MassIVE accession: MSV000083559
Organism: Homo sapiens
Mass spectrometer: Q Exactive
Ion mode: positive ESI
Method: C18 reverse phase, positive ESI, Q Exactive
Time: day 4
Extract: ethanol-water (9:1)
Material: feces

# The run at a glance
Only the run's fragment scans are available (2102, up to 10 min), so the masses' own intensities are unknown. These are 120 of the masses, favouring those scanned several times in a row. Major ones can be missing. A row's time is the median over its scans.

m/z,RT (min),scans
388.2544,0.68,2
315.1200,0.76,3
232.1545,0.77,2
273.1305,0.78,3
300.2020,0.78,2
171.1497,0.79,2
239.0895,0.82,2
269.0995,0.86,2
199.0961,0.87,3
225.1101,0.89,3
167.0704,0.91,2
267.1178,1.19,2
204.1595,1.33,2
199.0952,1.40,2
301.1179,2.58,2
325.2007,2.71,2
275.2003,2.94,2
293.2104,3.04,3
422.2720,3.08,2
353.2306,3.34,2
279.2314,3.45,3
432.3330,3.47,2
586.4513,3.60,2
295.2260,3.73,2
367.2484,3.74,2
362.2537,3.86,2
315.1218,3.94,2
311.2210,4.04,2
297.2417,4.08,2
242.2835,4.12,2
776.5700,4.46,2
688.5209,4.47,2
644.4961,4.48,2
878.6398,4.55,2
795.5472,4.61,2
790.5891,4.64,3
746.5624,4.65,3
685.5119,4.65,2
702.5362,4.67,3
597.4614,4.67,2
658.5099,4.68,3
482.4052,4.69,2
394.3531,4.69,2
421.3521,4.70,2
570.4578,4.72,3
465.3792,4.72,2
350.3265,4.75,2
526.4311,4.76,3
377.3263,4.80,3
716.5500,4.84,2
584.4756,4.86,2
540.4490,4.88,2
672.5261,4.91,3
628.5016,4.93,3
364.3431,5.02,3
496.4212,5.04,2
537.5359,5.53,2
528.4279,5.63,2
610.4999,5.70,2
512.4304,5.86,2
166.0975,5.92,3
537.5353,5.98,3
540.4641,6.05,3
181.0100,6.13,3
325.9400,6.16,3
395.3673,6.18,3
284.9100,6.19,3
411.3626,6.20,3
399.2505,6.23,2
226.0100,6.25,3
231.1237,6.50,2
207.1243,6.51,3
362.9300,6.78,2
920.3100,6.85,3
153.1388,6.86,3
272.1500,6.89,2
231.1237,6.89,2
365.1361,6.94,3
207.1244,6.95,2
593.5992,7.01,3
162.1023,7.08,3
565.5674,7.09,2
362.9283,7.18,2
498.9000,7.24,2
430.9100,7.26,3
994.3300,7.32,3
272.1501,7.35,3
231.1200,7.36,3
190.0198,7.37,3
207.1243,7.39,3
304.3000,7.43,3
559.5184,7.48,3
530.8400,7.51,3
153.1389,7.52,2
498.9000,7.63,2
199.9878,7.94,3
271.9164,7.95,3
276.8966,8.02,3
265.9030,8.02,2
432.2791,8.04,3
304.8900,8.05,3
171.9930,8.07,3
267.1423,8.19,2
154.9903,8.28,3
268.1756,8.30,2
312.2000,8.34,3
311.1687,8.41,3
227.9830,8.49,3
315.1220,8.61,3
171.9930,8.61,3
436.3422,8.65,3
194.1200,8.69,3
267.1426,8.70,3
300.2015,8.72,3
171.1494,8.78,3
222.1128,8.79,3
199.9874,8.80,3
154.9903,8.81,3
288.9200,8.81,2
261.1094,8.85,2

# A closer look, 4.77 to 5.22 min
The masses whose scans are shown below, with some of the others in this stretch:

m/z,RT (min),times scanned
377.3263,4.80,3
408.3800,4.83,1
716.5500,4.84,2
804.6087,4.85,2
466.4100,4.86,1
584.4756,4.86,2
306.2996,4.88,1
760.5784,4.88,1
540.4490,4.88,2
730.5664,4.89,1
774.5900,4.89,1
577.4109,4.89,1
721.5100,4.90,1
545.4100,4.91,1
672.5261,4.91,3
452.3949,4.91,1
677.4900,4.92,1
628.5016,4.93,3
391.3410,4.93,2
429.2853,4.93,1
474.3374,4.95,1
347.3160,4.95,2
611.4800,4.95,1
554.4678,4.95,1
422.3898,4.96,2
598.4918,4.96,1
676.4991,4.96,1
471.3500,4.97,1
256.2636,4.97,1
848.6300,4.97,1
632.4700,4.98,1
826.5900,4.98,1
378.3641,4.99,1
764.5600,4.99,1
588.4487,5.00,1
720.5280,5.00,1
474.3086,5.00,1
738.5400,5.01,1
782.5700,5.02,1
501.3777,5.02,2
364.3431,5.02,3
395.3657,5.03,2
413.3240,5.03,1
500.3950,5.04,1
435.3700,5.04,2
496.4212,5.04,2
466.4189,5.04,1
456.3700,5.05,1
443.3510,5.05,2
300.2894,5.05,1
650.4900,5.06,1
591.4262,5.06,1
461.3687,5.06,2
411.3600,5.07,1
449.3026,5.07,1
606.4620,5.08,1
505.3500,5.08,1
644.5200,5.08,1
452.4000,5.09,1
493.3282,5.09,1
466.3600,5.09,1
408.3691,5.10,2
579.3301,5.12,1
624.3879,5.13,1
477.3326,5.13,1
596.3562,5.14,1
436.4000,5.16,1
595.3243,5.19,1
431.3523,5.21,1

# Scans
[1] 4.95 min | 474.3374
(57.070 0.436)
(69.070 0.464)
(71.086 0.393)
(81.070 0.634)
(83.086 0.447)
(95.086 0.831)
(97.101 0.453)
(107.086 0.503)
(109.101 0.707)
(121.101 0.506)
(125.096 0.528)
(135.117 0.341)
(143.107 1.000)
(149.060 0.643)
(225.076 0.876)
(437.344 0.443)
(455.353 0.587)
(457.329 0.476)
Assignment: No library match. Formula: undetermined. Fragments with one fitting formula: 121.101 C9H13+, 109.101 C8H13+, 107.086 C8H11+, 95.086 C7H11+, 81.070 C6H9+.

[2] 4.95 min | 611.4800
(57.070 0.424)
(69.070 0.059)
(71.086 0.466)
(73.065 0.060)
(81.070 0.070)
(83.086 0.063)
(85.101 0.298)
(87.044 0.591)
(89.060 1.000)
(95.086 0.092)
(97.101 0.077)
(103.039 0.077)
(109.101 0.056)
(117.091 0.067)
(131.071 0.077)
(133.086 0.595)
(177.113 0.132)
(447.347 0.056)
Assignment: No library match. Formula: undetermined. Fragments with one fitting formula: 89.060 C4H9O2+, 87.044 C4H7O2+, 85.101 C6H13+, 71.086 C5H11+, 57.070 C4H9+.

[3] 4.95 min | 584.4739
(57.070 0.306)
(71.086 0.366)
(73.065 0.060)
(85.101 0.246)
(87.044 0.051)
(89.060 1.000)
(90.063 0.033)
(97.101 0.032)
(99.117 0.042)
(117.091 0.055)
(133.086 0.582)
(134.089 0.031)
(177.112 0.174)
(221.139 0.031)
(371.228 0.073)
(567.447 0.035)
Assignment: Peaks explained: 133.086 C6H13O3+, 89.060 C4H9O2+, 71.086 C5H11+. [M+NH4]+ of C30H62O9; a weak lead is CCCCCCCCCCCCCCOCCOCCOCCOCCOCCOCCOCCOCCO or something close to it. Confidence 0.51.

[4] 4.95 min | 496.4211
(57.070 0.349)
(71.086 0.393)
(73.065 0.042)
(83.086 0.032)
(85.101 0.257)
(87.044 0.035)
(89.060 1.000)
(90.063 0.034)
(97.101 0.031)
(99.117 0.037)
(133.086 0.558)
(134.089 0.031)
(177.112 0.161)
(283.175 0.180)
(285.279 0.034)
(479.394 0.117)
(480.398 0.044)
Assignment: Fragments: 85.101 C6H13+, 71.086 C5H11+, 57.070 C4H9+. [M+NH4]+ of C26H54O7; a weak lead is 3,6,9,12,15,18-Hexaoxadotriacontan-1-ol, CCCCCCCCCCCCCCOCCOCCOCCOCCOCCOCCO or something close to it. Confidence 0.58. Likely class: Organooxygen compounds.

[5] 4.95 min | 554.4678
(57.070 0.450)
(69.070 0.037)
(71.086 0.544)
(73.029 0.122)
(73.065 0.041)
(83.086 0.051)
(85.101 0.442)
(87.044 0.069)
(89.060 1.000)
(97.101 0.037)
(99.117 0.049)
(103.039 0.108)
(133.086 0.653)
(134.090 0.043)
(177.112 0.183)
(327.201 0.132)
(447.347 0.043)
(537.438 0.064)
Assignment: Assigned ions: 327.201 C14H31O8+, 103.039 C4H7O3+, 85.101 C6H13+, 73.029 C3H5O2+, 71.086 C5H11+, 57.070 C4H9+. Likely formula C29H60O8 ([M+NH4]+, ion C29H64NO8+). Confidence 0.87.

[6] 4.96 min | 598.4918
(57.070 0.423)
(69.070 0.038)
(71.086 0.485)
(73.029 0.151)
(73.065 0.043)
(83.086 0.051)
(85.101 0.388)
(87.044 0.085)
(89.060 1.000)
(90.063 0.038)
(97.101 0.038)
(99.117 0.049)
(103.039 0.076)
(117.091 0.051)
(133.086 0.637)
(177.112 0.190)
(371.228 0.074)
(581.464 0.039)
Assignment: Fragment formulas: 103.039 C4H7O3+, 87.044 C4H7O2+, 85.101 C6H13+, 73.029 C3H5O2+, 71.086 C5H11+, 57.070 C4H9+. [M+NH4]+ of C31H64O9; a weak lead is CCCCCCCCCCCCCCCOCCOCCOCCOCCOCCOCCOCCOCCO or something close to it. Confidence 0.64.

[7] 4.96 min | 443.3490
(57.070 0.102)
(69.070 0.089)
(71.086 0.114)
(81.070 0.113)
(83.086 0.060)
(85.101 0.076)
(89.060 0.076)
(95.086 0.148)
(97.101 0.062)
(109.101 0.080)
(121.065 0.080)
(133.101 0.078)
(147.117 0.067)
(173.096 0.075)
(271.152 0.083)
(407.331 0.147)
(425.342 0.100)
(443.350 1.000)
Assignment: Best ion formula, uncertain: C29H47O3+. This scan alone may not settle the call. Confidence 0.80.

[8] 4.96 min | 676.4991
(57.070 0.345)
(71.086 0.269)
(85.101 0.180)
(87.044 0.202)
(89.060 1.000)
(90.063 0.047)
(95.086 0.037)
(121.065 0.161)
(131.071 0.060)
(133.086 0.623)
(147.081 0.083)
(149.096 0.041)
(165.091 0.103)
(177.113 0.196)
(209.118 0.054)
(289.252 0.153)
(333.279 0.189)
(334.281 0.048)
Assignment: Fragments: 87.044 C4H7O2+, 71.086 C5H11+, 57.070 C4H9+. [M+NH4]+ of C36H66O10; a weak lead is CCCCCCCCCCCCc1ccc(OCCOCCOCCOCCOCCOCCOCCOCCOCCO)cc1 or something close to it. Confidence 0.53. Likely class: Phenol ethers.
Ranked candidates for C36H66O10 [M+NH4]+:
CCCCCCCCCCCCc1ccc(OCCOCCOCCOCCOCCOCCOCCOCCOCCO)cc1: 0.31
something else: 0.69

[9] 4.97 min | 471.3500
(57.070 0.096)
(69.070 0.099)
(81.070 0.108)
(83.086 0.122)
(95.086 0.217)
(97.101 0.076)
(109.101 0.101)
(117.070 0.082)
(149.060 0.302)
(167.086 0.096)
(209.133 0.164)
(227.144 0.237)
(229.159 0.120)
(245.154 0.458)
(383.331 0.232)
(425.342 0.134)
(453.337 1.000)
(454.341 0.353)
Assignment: Best ion formula, uncertain: C30H47O4+. This scan alone may not settle the call. Confidence 0.79.

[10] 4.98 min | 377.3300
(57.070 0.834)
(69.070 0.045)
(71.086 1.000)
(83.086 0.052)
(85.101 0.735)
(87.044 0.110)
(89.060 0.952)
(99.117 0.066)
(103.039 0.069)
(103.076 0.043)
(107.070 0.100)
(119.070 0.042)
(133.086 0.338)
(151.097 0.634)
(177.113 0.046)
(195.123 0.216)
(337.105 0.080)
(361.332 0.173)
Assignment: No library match. Formula: undetermined. Fragments with one fitting formula: 89.060 C4H9O2+, 87.044 C4H7O2+, 85.101 C6H13+, 71.086 C5H11+, 57.070 C4H9+.

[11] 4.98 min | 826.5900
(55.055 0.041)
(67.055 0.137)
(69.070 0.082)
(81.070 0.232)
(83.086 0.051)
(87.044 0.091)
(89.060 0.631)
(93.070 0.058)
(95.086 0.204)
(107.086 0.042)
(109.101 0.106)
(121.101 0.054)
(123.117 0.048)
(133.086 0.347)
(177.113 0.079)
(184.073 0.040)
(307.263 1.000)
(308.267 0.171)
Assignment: Fragment formulas: 307.263 C20H35O2+, 89.060 C4H9O2+. Likely formula C42H80O14 ([M+NH4]+, ion C42H84NO14+). Confidence 0.77.
Ranked candidates for C42H80O14 [M+NH4]+:
CCCCCC=CCC=CCCCCCCCC(=O)OCCOCCOCCOCCOCCOCCOCCOCCOCCOCCOCCOCCO (in silico): 0.18
something else: 0.82

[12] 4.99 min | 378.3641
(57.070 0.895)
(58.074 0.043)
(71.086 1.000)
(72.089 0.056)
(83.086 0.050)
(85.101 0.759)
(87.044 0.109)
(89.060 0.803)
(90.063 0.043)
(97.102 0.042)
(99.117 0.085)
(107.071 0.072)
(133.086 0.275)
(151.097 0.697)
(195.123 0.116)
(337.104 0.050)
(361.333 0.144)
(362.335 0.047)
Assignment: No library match. Formula: undetermined. Fragments with one fitting formula: 89.060 C4H9O2+, 87.044 C4H7O2+, 85.101 C6H13+, 71.086 C5H11+, 57.070 C4H9+.

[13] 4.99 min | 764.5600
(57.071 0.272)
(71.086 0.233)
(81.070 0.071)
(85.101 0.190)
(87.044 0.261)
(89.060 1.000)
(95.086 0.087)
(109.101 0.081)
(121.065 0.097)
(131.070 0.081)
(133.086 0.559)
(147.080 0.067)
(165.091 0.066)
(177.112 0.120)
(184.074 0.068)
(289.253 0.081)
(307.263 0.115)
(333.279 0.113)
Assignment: Best ion formula, uncertain: C44H79NO7P+. This scan alone may not settle the call. Confidence 0.69.

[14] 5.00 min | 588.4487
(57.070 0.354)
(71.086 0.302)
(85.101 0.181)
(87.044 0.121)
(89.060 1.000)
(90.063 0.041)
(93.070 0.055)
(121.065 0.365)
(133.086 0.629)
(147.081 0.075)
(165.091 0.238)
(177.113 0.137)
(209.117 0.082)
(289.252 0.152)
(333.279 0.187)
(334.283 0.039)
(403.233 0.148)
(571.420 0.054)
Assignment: Fragments: 121.065 C8H9O+, 57.070 C4H9+. [M+NH4]+ of C32H58O8; a weak lead is CCCCCCCCCCCCc1ccc(OCCOCCOCCOCCOCCOCCOCCO)cc1 or something close to it. Confidence 0.52.
Ranked candidates for C32H58O8 [M+NH4]+:
CCCCCCCCCCCCc1ccc(OCCOCCOCCOCCOCCOCCOCCO)cc1: 0.09
CCCCCCCCCCC(C)c1ccc(OCCOCCOCCOCCOCCOCCOCCO)cc1 (in silico): 0.03
something else: 0.88

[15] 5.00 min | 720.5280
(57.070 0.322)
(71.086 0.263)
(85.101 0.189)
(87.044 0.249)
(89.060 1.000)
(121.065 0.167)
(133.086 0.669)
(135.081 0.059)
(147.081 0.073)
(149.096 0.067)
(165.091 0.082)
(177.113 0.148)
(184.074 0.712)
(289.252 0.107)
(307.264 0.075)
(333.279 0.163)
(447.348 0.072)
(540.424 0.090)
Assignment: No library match. Formula: undetermined. Fragments with one fitting formula: 89.060 C4H9O2+, 87.044 C4H7O2+, 85.101 C6H13+, 71.086 C5H11+, 57.070 C4H9+.

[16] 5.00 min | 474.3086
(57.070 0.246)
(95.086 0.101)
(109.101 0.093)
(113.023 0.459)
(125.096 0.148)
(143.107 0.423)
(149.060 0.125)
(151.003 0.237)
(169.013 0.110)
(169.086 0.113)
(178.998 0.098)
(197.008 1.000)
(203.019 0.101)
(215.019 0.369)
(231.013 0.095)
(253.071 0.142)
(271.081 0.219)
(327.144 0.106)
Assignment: Assigned product ions: 197.008 C8H5O6+, 143.107 C8H15O2+, 113.023 C5H5O3+. Best ion formula, uncertain: C24H44NO8+. Confidence 0.58.
Ranked candidates for C24H40O8 [M+NH4]+:
CC(C)COC(=O)C1C(C(=O)OCC(C)C)C(C(=O)OCC(C)C)C1C(=O)OCC(C)C: 0.23
something else: 0.77

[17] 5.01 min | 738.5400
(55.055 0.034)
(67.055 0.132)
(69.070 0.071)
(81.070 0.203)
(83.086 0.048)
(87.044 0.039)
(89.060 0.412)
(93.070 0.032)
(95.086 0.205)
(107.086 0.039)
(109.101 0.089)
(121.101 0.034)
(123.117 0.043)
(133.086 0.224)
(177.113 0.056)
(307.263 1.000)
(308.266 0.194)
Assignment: [M+NH4]+ of C38H72O12; a weak lead is CCCCCC=CCC=CCCCCCCCC(=O)OCCOCCOCCOCCOCCOCCOCCOCCOCCOCCO or something close to it. Confidence 0.67.

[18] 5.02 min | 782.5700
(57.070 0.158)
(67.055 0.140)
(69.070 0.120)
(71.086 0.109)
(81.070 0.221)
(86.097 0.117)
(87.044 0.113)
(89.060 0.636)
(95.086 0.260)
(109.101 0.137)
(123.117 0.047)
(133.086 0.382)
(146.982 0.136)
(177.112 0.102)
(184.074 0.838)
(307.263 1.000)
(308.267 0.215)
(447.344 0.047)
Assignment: Ion formula C42H82NNaO8P+; adduct and structure open. This scan alone may not settle the call. Confidence 0.91.

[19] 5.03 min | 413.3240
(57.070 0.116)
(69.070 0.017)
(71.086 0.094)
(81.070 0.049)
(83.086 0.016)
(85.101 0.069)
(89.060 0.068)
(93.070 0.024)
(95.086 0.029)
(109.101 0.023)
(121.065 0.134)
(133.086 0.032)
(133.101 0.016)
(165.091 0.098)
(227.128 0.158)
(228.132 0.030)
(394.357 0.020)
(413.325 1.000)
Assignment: Best ion formula, uncertain: C22H46NaO5+. This ion alone may not settle the call. Confidence 0.89.

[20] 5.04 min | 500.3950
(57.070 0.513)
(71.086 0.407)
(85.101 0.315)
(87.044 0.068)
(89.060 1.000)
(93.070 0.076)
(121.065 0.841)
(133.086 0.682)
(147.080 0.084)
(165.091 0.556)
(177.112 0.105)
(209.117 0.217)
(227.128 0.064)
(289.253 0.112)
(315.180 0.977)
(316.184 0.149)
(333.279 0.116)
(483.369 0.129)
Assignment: Assigned product ions: 315.180 C16H27O6+, 121.065 C8H9O+. [M+NH4]+ of C28H50O6; a weak lead is CCCCCCCCCCCCc1ccc(OCCOCCOCCOCCOCCO)cc1 or something close to it. Confidence 0.51.
Ranked candidates for C28H50O6 [M+NH4]+:
CCCCCCCCCCCCc1ccc(OCCOCCOCCOCCOCCO)cc1: 0.17
CCCCCCCCCC(C)(C)c1ccc(OCCOCCOCCOCCOCCO)cc1 (in silico): 0.05
something else: 0.78

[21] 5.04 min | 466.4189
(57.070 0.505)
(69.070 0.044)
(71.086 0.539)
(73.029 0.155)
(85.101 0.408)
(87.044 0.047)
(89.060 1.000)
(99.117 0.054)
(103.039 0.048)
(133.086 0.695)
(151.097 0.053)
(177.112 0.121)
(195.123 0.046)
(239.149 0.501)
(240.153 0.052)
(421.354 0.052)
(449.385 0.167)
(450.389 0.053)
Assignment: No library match. Formula: undetermined. Fragments with one fitting formula: 89.060 C4H9O2+, 85.101 C6H13+, 73.029 C3H5O2+, 71.086 C5H11+, 57.070 C4H9+.

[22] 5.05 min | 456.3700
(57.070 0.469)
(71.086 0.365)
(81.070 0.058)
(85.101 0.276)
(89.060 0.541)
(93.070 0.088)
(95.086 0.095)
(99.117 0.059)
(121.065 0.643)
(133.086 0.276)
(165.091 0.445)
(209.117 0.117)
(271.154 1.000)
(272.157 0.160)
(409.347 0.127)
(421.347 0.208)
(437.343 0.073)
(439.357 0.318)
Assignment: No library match. Formula: undetermined. Fragments with one fitting formula: 95.086 C7H11+, 89.060 C4H9O2+, 85.101 C6H13+, 71.086 C5H11+, 57.070 C4H9+.

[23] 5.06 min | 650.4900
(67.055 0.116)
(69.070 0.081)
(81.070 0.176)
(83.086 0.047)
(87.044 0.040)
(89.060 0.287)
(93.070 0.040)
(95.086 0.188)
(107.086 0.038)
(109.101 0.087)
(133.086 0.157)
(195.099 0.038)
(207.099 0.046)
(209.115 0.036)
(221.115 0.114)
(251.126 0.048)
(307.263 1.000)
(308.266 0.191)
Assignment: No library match. Formula: undetermined. Fragments with one fitting formula: 109.101 C8H13+, 95.086 C7H11+, 89.060 C4H9O2+, 81.070 C6H9+, 67.055 C5H7+.

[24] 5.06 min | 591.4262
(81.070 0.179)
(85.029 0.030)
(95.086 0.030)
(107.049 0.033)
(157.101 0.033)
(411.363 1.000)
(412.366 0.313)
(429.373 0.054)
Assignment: Fragment formulas: 411.363 C29H47O+, 81.070 C6H9+. [M+H]+ of C35H58O7; a weak lead is CCC(CCC(C)C1CCC2C3C(=O)C=C4CC(OC5OC(CO)C(O)C(O)C5O)CCC4(C)C3CCC12C)C(C)C or something close to it. Confidence 0.67.

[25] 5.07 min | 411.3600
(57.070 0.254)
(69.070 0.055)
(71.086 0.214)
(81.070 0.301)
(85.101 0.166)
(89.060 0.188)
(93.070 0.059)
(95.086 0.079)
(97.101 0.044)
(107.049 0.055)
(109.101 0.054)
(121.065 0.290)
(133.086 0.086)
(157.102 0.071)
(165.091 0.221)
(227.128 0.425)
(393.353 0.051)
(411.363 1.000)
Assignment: Fragment formulas: 121.065 C8H9O+, 81.070 C6H9+, 71.086 C5H11+, 57.070 C4H9+. Best ion formula, uncertain: C29H47O+. Confidence 0.54.
Ranked candidates for C29H46O [M+H]+:
Stigmasta-3,5-dien-7-one, CCC(CCC(C)C1CCC2C3C(=O)C=C4C=CCCC4(C)C3CCC12C)C(C)C: 0.34
CCC(CCC(C)C1CCC2C3=CC=C4CC(O)C=CC4(C)C3CCC21C)C(C)C: 0.04
something else: 0.62

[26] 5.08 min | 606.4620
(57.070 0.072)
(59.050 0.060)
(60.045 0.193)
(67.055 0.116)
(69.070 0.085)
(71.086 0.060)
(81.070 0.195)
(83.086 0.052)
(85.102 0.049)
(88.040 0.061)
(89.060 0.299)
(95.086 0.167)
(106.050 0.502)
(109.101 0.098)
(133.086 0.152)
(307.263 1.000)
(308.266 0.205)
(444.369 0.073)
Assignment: Best ion formula, uncertain: C32H64NO9+. This scan alone may not settle the call. Confidence 0.82.

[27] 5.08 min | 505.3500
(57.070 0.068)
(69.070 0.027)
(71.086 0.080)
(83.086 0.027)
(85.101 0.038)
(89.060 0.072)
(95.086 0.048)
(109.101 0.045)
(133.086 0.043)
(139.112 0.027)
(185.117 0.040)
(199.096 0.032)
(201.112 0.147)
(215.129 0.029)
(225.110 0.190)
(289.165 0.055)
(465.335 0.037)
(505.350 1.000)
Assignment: Appears at about the same time as scan 20, and the two masses fit one molecule, C28H50O6, as [M+NH4]+ there and [M+Na]+ here. The ion is then C28H50NaO6+.

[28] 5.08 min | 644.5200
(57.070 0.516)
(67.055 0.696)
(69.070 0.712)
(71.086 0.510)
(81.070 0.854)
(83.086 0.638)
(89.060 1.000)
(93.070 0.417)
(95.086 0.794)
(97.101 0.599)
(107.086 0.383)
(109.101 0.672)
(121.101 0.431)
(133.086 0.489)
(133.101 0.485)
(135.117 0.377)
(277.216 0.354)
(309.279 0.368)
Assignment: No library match. Formula: undetermined. Fragments with one fitting formula: 95.086 C7H11+, 89.060 C4H9O2+, 81.070 C6H9+, 69.070 C5H9+, 67.055 C5H7+.

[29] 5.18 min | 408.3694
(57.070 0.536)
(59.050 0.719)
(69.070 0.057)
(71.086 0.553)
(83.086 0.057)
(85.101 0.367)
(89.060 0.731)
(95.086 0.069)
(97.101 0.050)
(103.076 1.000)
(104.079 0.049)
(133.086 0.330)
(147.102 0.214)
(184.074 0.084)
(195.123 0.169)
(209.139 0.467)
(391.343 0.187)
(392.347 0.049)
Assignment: Fragments: 103.076 C5H11O2+, 71.086 C5H11+, 59.050 C3H7O+, 57.070 C4H9+. [M+NH4]+ of C22H46O5; a weak lead is 1-[2-[2-[2-(2-methoxyethoxy)ethoxy]ethoxy]ethoxy]tridecane, CCCCCCCCCCCCCOCCOCCOCCOCCOC or something close to it. Confidence 0.70. Likely class: Organooxygen compounds.

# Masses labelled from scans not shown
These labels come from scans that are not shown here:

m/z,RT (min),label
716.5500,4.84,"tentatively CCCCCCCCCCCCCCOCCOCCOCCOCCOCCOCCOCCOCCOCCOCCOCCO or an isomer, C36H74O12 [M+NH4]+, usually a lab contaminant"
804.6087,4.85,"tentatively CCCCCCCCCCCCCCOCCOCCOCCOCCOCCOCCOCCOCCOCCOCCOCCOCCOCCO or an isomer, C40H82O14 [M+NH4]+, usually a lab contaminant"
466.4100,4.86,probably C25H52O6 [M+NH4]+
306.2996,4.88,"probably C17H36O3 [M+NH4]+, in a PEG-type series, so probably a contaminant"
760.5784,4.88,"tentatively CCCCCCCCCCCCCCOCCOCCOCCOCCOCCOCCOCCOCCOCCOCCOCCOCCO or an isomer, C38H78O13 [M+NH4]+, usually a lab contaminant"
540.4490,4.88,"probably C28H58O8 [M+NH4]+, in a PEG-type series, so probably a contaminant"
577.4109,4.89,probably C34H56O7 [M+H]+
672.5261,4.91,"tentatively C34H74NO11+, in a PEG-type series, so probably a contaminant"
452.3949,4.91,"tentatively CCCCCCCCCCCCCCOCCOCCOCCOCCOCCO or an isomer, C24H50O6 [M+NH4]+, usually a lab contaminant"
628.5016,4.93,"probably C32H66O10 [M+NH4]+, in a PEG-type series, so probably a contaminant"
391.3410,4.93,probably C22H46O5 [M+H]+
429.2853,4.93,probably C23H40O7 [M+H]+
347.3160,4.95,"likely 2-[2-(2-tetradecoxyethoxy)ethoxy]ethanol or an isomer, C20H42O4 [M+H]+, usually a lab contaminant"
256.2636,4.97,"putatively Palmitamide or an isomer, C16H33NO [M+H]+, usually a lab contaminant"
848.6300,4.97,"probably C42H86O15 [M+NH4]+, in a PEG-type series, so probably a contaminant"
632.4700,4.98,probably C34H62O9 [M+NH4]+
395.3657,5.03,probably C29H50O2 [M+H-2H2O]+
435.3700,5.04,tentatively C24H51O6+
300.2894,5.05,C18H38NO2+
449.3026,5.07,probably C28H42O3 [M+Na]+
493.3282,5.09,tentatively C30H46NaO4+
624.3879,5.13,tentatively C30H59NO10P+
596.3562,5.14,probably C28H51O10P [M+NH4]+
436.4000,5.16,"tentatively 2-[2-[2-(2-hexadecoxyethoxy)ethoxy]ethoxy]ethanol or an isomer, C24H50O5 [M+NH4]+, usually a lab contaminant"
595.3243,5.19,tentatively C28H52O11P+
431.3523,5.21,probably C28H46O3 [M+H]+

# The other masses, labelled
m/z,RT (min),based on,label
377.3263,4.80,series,"likely a PEG-type polymer or detergent, one of a series with steps of C2H4O"
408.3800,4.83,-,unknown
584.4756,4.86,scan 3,"tentatively CCCCCCCCCCCCCCOCCOCCOCCOCCOCCOCCOCCOCCO or an isomer, C30H62O9 [M+NH4]+, usually a lab contaminant"
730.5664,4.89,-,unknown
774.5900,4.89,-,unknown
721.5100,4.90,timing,"probably [M+Na]+ of the molecule that gives 716.5500 (C36H74O12), usually a lab contaminant"
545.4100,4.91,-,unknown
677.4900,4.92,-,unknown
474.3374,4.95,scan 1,unknown
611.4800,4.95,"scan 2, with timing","probably [M+H]+ of the molecule that gives 628.5016 (C32H66O10), in a PEG-type series, so probably a contaminant"
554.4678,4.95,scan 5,"probably C29H60O8 [M+NH4]+, in a PEG-type series, so probably a contaminant"
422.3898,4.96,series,"likely a PEG-type polymer or detergent, one of a series with steps of C2H4O"
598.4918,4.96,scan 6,"tentatively CCCCCCCCCCCCCCCOCCOCCOCCOCCOCCOCCOCCOCCO or an isomer, C31H64O9 [M+NH4]+, usually a lab contaminant"
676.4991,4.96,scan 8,"tentatively CCCCCCCCCCCCc1ccc(OCCOCCOCCOCCOCCOCCOCCOCCOCCO)cc1 or an isomer, C36H66O10 [M+NH4]+, usually a lab contaminant"
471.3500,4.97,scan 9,tentatively C30H47O4+
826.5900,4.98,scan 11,probably C42H80O14 [M+NH4]+
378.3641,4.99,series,"likely a PEG-type polymer or detergent, one of a series with steps of C2H4O"
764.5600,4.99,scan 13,tentatively C44H79NO7P+
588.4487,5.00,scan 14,"tentatively CCCCCCCCCCCCc1ccc(OCCOCCOCCOCCOCCOCCOCCO)cc1 or an isomer, C32H58O8 [M+NH4]+, usually a lab contaminant"
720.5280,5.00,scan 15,unknown
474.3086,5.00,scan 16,tentatively C24H44NO8+
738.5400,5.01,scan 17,"tentatively CCCCCC=CCC=CCCCCCCCC(=O)OCCOCCOCCOCCOCCOCCOCCOCCOCCOCCO or an isomer, C38H72O12 [M+NH4]+, usually a lab contaminant"
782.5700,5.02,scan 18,probably C42H82NNaO8P+
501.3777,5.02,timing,"probably [M+Na]+ of the molecule that gives 496.4212 (tentatively 3,6,9,12,15,18-Hexaoxadotriacontan-1-ol or an isomer), usually a lab contaminant"
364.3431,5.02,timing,"probably [M+NH4]+ of the molecule that gives 347.3160 (likely 2-[2-(2-tetradecoxyethoxy)ethoxy]ethanol or an isomer), usually a lab contaminant"
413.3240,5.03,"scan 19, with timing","probably [M+Na]+ of the molecule that gives 408.3691 (C22H46O5), usually a lab contaminant"
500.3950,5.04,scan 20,"tentatively CCCCCCCCCCCCc1ccc(OCCOCCOCCOCCOCCO)cc1 or an isomer, C28H50O6 [M+NH4]+, usually a lab contaminant"
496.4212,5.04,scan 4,"tentatively 3,6,9,12,15,18-Hexaoxadotriacontan-1-ol or an isomer, C26H54O7 [M+NH4]+, usually a lab contaminant"
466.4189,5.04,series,"likely a PEG-type polymer or detergent, one of a series with steps of C2H4O"
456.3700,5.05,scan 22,unknown
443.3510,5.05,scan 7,tentatively C29H47O3+
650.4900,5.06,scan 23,unknown
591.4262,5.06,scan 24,"tentatively CCC(CCC(C)C1CCC2C3C(=O)C=C4CC(OC5OC(CO)C(O)C(O)C5O)CCC4(C)C3CCC12C)C(C)C or an isomer, C35H58O7 [M+H]+"
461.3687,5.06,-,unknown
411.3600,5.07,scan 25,tentatively C29H47O+
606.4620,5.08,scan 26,tentatively C32H64NO9+
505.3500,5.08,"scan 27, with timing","probably [M+Na]+ of the molecule that gives 500.3950 (tentatively CCCCCCCCCCCCc1ccc(OCCOCCOCCOCCOCCO)cc1 or an isomer), usually a lab contaminant"
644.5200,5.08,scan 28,unknown
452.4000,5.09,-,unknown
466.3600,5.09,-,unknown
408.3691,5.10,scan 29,"tentatively 1-[2-[2-[2-(2-methoxyethoxy)ethoxy]ethoxy]ethoxy]tridecane or an isomer, C22H46O5 [M+NH4]+, usually a lab contaminant"
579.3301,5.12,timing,probably [M+H]+ of the molecule that gives 596.3562 (C28H51O10P)
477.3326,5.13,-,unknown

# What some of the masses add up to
- At 4.84 min, 2 masses probably come from one molecule, tentatively CCCCCCCCCCCCCCOCCOCCOCCOCCOCCOCCOCCOCCOCCOCCOCCO or an isomer (C36H74O12), usually a lab contaminant: 716.5500 [M+NH4]+ and 721.5100 [M+Na]+.
- At 4.93 min, 2 masses probably come from one molecule, C32H66O10, in a PEG-type series, so probably a contaminant: 628.5016 [M+NH4]+ and 611.4800 [M+H]+.
- At 4.95 min, 2 masses probably come from one molecule, likely 2-[2-(2-tetradecoxyethoxy)ethoxy]ethanol or an isomer (C20H42O4), usually a lab contaminant: 347.3160 [M+H]+ and 364.3431 [M+NH4]+.
- At 5.04 min, 2 masses probably come from one molecule, tentatively CCCCCCCCCCCCc1ccc(OCCOCCOCCOCCOCCO)cc1 or an isomer (C28H50O6), usually a lab contaminant: 500.3950 [M+NH4]+ and 505.3500 [M+Na]+.
- At 5.04 min, 2 masses probably come from one molecule, tentatively 3,6,9,12,15,18-Hexaoxadotriacontan-1-ol or an isomer (C26H54O7), usually a lab contaminant: 496.4212 [M+NH4]+ and 501.3777 [M+Na]+.
- At 5.10 min, 2 masses probably come from one molecule, tentatively 1-[2-[2-[2-(2-methoxyethoxy)ethoxy]ethoxy]ethoxy]tridecane or an isomer (C22H46O5), usually a lab contaminant: 408.3691 [M+NH4]+ and 413.3240 [M+Na]+.
- At 5.14 min, 2 masses probably come from one molecule, C28H51O10P: 596.3562 [M+NH4]+ and 579.3301 [M+H]+.